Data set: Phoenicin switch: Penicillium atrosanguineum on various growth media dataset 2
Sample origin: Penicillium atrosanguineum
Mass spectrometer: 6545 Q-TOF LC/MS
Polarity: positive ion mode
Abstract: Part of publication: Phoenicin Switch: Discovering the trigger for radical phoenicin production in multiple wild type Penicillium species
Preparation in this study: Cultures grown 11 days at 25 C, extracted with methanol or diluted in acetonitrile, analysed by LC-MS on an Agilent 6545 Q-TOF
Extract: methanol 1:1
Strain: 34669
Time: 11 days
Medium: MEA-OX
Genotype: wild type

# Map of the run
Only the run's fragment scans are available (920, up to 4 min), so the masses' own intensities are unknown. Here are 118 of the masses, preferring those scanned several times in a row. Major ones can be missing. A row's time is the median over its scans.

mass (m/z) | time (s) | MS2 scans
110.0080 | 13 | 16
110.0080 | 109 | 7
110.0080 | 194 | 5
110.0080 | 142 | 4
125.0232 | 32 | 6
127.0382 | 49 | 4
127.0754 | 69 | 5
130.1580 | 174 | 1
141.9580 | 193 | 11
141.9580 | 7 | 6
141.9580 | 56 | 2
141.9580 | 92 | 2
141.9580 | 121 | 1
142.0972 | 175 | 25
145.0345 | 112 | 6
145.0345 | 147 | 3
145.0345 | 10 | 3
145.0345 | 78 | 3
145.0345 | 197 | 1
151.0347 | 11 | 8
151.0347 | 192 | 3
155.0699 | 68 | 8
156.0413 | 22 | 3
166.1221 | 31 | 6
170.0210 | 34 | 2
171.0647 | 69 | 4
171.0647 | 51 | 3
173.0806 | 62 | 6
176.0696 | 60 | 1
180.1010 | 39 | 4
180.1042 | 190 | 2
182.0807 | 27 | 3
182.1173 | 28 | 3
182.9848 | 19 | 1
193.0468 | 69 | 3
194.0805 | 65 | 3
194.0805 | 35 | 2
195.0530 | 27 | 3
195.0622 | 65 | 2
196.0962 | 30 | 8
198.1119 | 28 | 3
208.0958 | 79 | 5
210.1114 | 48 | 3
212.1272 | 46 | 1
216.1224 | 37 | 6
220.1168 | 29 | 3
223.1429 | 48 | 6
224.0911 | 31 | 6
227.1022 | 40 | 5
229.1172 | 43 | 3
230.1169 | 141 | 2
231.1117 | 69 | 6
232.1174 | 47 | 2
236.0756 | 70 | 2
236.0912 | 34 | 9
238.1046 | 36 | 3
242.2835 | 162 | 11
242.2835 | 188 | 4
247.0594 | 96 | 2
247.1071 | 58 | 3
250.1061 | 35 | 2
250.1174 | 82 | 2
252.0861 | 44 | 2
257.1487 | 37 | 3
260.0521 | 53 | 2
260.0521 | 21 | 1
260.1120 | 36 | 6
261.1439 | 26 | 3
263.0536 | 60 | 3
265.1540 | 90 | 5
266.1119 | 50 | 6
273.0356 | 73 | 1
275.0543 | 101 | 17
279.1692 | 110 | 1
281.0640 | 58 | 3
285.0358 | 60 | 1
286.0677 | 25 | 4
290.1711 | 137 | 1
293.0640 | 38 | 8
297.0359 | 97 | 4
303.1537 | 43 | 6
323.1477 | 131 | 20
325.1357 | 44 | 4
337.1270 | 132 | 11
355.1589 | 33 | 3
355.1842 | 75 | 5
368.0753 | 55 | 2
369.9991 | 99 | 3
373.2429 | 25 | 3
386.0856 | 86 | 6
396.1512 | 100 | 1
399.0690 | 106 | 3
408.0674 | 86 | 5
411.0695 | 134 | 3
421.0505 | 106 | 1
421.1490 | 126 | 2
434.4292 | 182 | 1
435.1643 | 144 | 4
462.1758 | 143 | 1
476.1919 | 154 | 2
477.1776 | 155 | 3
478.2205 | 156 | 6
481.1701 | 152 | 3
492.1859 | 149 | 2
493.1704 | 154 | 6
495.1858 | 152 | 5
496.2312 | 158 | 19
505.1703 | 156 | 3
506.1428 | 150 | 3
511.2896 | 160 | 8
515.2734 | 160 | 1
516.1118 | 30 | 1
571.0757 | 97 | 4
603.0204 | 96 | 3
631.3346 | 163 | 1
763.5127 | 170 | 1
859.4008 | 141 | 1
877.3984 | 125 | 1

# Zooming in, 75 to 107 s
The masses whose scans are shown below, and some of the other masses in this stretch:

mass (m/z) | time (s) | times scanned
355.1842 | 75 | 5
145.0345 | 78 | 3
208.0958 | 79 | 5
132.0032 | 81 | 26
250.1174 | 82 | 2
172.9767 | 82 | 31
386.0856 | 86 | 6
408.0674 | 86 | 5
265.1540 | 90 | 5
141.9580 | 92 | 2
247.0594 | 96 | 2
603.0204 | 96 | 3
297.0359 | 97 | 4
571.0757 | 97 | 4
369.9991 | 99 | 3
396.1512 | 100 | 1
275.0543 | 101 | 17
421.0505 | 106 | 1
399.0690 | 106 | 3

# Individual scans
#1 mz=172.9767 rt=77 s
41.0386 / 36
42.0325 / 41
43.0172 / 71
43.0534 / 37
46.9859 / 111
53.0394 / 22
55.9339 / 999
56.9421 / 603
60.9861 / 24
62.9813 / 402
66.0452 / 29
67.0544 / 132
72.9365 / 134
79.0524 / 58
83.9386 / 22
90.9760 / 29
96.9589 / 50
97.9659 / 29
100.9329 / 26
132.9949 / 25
Probably not a sample metabolite as such: iron adduct ion, FeC4H7NO3+.

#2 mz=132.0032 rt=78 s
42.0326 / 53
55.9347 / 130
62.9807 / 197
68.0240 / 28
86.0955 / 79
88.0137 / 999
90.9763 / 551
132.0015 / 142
Probably not a sample metabolite as such: salt cluster ion, C3H4NO2Na2+. A better scan would help confirm this.

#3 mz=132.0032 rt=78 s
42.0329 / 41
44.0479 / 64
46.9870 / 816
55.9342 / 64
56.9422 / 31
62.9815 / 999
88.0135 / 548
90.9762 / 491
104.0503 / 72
Reads as inorganic or metal-containing ion.

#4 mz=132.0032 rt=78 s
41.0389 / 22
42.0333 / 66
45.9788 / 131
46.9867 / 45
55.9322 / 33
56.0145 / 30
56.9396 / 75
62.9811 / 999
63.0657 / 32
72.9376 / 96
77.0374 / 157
Reads as inorganic or metal-containing ion.

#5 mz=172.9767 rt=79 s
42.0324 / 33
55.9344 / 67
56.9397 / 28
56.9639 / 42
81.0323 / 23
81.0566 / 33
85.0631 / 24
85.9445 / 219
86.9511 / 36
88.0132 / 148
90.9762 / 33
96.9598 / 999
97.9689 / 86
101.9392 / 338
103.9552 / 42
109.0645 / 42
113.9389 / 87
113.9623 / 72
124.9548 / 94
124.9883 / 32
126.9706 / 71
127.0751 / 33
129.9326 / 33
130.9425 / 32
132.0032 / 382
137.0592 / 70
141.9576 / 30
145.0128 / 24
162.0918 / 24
Reads as inorganic or metal-containing ion.

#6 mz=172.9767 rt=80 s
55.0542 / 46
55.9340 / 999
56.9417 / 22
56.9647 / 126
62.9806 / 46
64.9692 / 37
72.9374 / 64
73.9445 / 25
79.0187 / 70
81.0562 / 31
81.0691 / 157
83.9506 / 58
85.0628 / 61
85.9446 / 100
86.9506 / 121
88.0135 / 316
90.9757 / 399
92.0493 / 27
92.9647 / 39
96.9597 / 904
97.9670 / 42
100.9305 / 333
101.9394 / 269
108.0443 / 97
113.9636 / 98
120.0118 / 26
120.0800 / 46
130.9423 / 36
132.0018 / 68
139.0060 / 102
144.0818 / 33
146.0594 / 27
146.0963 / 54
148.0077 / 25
Reads as inorganic or metal-containing ion.

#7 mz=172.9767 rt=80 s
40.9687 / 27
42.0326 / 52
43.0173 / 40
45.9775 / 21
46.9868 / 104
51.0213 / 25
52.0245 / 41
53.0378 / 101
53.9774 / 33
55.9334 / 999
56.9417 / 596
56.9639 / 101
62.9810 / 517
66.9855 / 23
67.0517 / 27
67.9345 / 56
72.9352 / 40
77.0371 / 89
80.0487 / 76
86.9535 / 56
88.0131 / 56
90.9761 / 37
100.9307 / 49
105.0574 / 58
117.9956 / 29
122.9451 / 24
Reads as inorganic or metal-containing ion.

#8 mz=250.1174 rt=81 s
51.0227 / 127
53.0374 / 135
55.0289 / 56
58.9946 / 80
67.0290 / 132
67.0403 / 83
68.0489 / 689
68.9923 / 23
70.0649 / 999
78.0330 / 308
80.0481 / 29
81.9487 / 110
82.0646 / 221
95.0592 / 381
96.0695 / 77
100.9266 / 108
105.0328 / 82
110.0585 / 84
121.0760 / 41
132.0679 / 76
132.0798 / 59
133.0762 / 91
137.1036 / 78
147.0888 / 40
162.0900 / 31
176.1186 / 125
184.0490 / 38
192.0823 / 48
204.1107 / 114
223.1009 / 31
Assigned ions: 70.0649 C4H8N+, 68.0489 C4H6N+. Likely formula C12H15N3O3 ([M+H]+, ion C12H16N3O3+).

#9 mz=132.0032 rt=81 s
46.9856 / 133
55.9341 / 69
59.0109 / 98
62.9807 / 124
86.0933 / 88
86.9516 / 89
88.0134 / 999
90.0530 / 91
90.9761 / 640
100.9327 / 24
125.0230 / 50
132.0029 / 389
Probably not a sample metabolite as such: salt cluster ion, C3H4NO2Na2+. A better scan would help confirm this.

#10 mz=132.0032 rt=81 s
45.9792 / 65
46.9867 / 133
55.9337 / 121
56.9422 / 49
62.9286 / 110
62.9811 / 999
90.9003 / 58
Reads as inorganic or metal-containing ion.

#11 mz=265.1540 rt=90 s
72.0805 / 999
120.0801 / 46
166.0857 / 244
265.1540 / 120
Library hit: Valylphenylalanine; C14H20N2O3; [M+H]+; CC(C)C(N)C(=O)NC(Cc1ccccc1)C(=O)O. Belongs to Carboxylic acids and derivatives.

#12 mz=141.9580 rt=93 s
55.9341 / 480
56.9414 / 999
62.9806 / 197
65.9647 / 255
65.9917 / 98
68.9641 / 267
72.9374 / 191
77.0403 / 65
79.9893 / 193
Reads as inorganic or metal-containing ion.

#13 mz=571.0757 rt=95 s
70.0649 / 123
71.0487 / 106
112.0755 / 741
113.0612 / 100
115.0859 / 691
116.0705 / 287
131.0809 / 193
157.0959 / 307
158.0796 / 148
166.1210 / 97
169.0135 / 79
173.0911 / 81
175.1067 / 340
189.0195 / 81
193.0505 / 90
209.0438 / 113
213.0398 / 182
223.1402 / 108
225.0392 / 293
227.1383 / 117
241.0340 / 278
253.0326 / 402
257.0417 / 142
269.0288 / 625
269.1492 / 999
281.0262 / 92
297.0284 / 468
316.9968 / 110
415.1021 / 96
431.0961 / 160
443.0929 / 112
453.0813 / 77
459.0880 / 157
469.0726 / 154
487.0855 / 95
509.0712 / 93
Fragments with one fitting formula: 116.0705 C5H10NO2+, 115.0859 C5H11N2O+, 113.0612 C6H9O2+, 70.0649 C4H8N+. Formula: undetermined. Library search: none.

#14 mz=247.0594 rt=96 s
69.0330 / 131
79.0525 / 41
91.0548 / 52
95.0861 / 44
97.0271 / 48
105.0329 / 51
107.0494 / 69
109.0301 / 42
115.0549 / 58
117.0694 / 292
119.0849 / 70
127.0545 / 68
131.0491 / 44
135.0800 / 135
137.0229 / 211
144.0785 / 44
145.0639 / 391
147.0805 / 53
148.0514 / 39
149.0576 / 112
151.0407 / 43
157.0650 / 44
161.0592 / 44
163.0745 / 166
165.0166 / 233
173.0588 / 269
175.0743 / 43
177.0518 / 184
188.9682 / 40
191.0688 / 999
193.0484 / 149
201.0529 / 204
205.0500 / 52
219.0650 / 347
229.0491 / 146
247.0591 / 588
Ion formula C13H11O5+; adduct and structure open.

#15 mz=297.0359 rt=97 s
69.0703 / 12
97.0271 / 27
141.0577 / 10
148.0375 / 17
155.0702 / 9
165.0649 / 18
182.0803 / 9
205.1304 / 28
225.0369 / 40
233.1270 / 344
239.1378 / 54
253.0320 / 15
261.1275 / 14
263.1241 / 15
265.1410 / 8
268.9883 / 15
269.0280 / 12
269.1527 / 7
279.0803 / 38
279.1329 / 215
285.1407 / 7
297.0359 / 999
Ion formula probably C14H10NaO6+. Another ion of the same compound would help confirm this.

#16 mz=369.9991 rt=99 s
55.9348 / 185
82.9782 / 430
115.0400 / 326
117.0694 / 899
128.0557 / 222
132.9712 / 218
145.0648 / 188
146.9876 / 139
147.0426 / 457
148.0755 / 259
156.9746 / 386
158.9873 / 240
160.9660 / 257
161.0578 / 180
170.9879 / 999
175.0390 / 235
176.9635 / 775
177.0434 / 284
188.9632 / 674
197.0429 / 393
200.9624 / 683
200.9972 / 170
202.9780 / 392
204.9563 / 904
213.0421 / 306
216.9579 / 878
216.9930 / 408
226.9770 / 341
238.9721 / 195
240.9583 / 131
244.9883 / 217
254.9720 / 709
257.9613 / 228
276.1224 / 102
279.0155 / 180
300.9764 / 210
Neutral losses: C5H7NO3 to 240.9583. Candidate ion formulas, none certain: C9H12N3O9S2+ 0.10. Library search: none.

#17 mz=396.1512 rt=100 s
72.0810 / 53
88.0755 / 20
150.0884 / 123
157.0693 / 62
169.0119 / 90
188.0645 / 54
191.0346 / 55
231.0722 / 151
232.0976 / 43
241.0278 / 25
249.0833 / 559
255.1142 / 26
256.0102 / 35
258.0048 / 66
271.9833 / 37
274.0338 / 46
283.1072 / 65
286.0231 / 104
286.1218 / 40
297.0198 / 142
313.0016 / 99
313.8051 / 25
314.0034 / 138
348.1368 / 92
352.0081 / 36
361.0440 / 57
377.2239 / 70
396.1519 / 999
Likely formula C19H23N3O5 ([M+Na]+, ion C19H23N3NaO5+). A better scan would help confirm this.
Chance of each structure for C19H23N3O5 [M+Na]+:
11% O=C1CCC(C(=O)N2CCCC2C(=O)NC(Cc2ccccc2)C(=O)O)N1 (in silico)
89% something else

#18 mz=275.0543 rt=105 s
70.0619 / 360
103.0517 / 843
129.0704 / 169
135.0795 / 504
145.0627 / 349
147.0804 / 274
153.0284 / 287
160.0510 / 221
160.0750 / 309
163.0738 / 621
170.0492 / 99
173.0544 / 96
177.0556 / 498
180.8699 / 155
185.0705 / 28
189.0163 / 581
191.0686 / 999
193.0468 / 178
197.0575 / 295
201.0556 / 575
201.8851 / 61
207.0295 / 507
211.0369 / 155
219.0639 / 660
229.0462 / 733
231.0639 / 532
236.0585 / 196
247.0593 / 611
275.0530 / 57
Neutral losses: CO to 247.0593, CO2 to 231.0639, CH2O2 + H2O to 211.0369, C2H2O3 to 201.0556. Likely formula C14H10O6 ([M+H]+, ion C14H11O6+). A better scan would help confirm this.
Chance of each structure for C14H10O6 [M+H]+:
10% Myxotrichin D, Cc1cc(=O)c2c(o1)-c1c(cc(O)cc1C(=O)O)OC2
9% Phenicin, CC1=CC(=O)C(C2=C(O)C(=O)C(C)=CC2=O)=C(O)C1=O
7% Rubrocashmeriquinone, CC1=CC(=O)C2C(=O)C3=C(O)C=C(O)C(=O)C3=CC2O1
4% CC1=C(C2=C(C)C(=O)C(=O)C=C2O)C(O)=CC(=O)C1=O
3% 3,4,8,9-tetrahydroxy-1-methylbenzo[c]chromen-6-one, Cc1cc(O)c(O)c2oc(=O)c3cc(O)c(O)cc3c12
67% something else

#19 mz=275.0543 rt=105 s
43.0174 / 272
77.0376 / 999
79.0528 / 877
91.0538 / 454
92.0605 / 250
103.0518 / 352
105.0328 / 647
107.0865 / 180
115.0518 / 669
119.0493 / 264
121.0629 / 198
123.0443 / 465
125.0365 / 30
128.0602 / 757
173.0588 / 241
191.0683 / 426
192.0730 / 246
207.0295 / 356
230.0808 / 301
Ion formula probably C14H11O6+.

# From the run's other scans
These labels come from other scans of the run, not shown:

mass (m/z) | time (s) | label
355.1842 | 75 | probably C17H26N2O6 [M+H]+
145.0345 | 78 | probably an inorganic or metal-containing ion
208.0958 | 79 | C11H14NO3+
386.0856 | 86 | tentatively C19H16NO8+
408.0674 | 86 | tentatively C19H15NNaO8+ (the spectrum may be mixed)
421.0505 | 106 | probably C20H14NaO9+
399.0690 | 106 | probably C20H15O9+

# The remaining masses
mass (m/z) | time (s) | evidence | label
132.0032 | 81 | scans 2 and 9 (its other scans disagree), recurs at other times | probably a salt cluster ion (perhaps background, or a peak's tail)
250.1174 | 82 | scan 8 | probably C12H15N3O3 [M+H]+
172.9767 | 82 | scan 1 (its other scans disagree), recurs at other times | probably an iron adduct ion (perhaps background, or a peak's tail)
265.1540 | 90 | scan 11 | putatively Valylphenylalanine, C14H20N2O3 [M+H]+
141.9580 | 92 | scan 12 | probably an inorganic or metal-containing ion
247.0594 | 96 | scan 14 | C13H11O5+
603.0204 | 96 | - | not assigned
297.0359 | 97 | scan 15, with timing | probably [M+Na]+ of the molecule that gives 275.0543 (C14H10O6)
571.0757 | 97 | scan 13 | not assigned
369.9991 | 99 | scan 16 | not assigned
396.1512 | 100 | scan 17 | probably C19H23N3O5 [M+Na]+
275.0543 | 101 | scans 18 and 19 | probably C14H10O6 [M+H]+

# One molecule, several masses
- At 101 s, 2 masses probably come from one molecule, C14H10O6: 275.0543 [M+H]+ and 297.0359 [M+Na]+.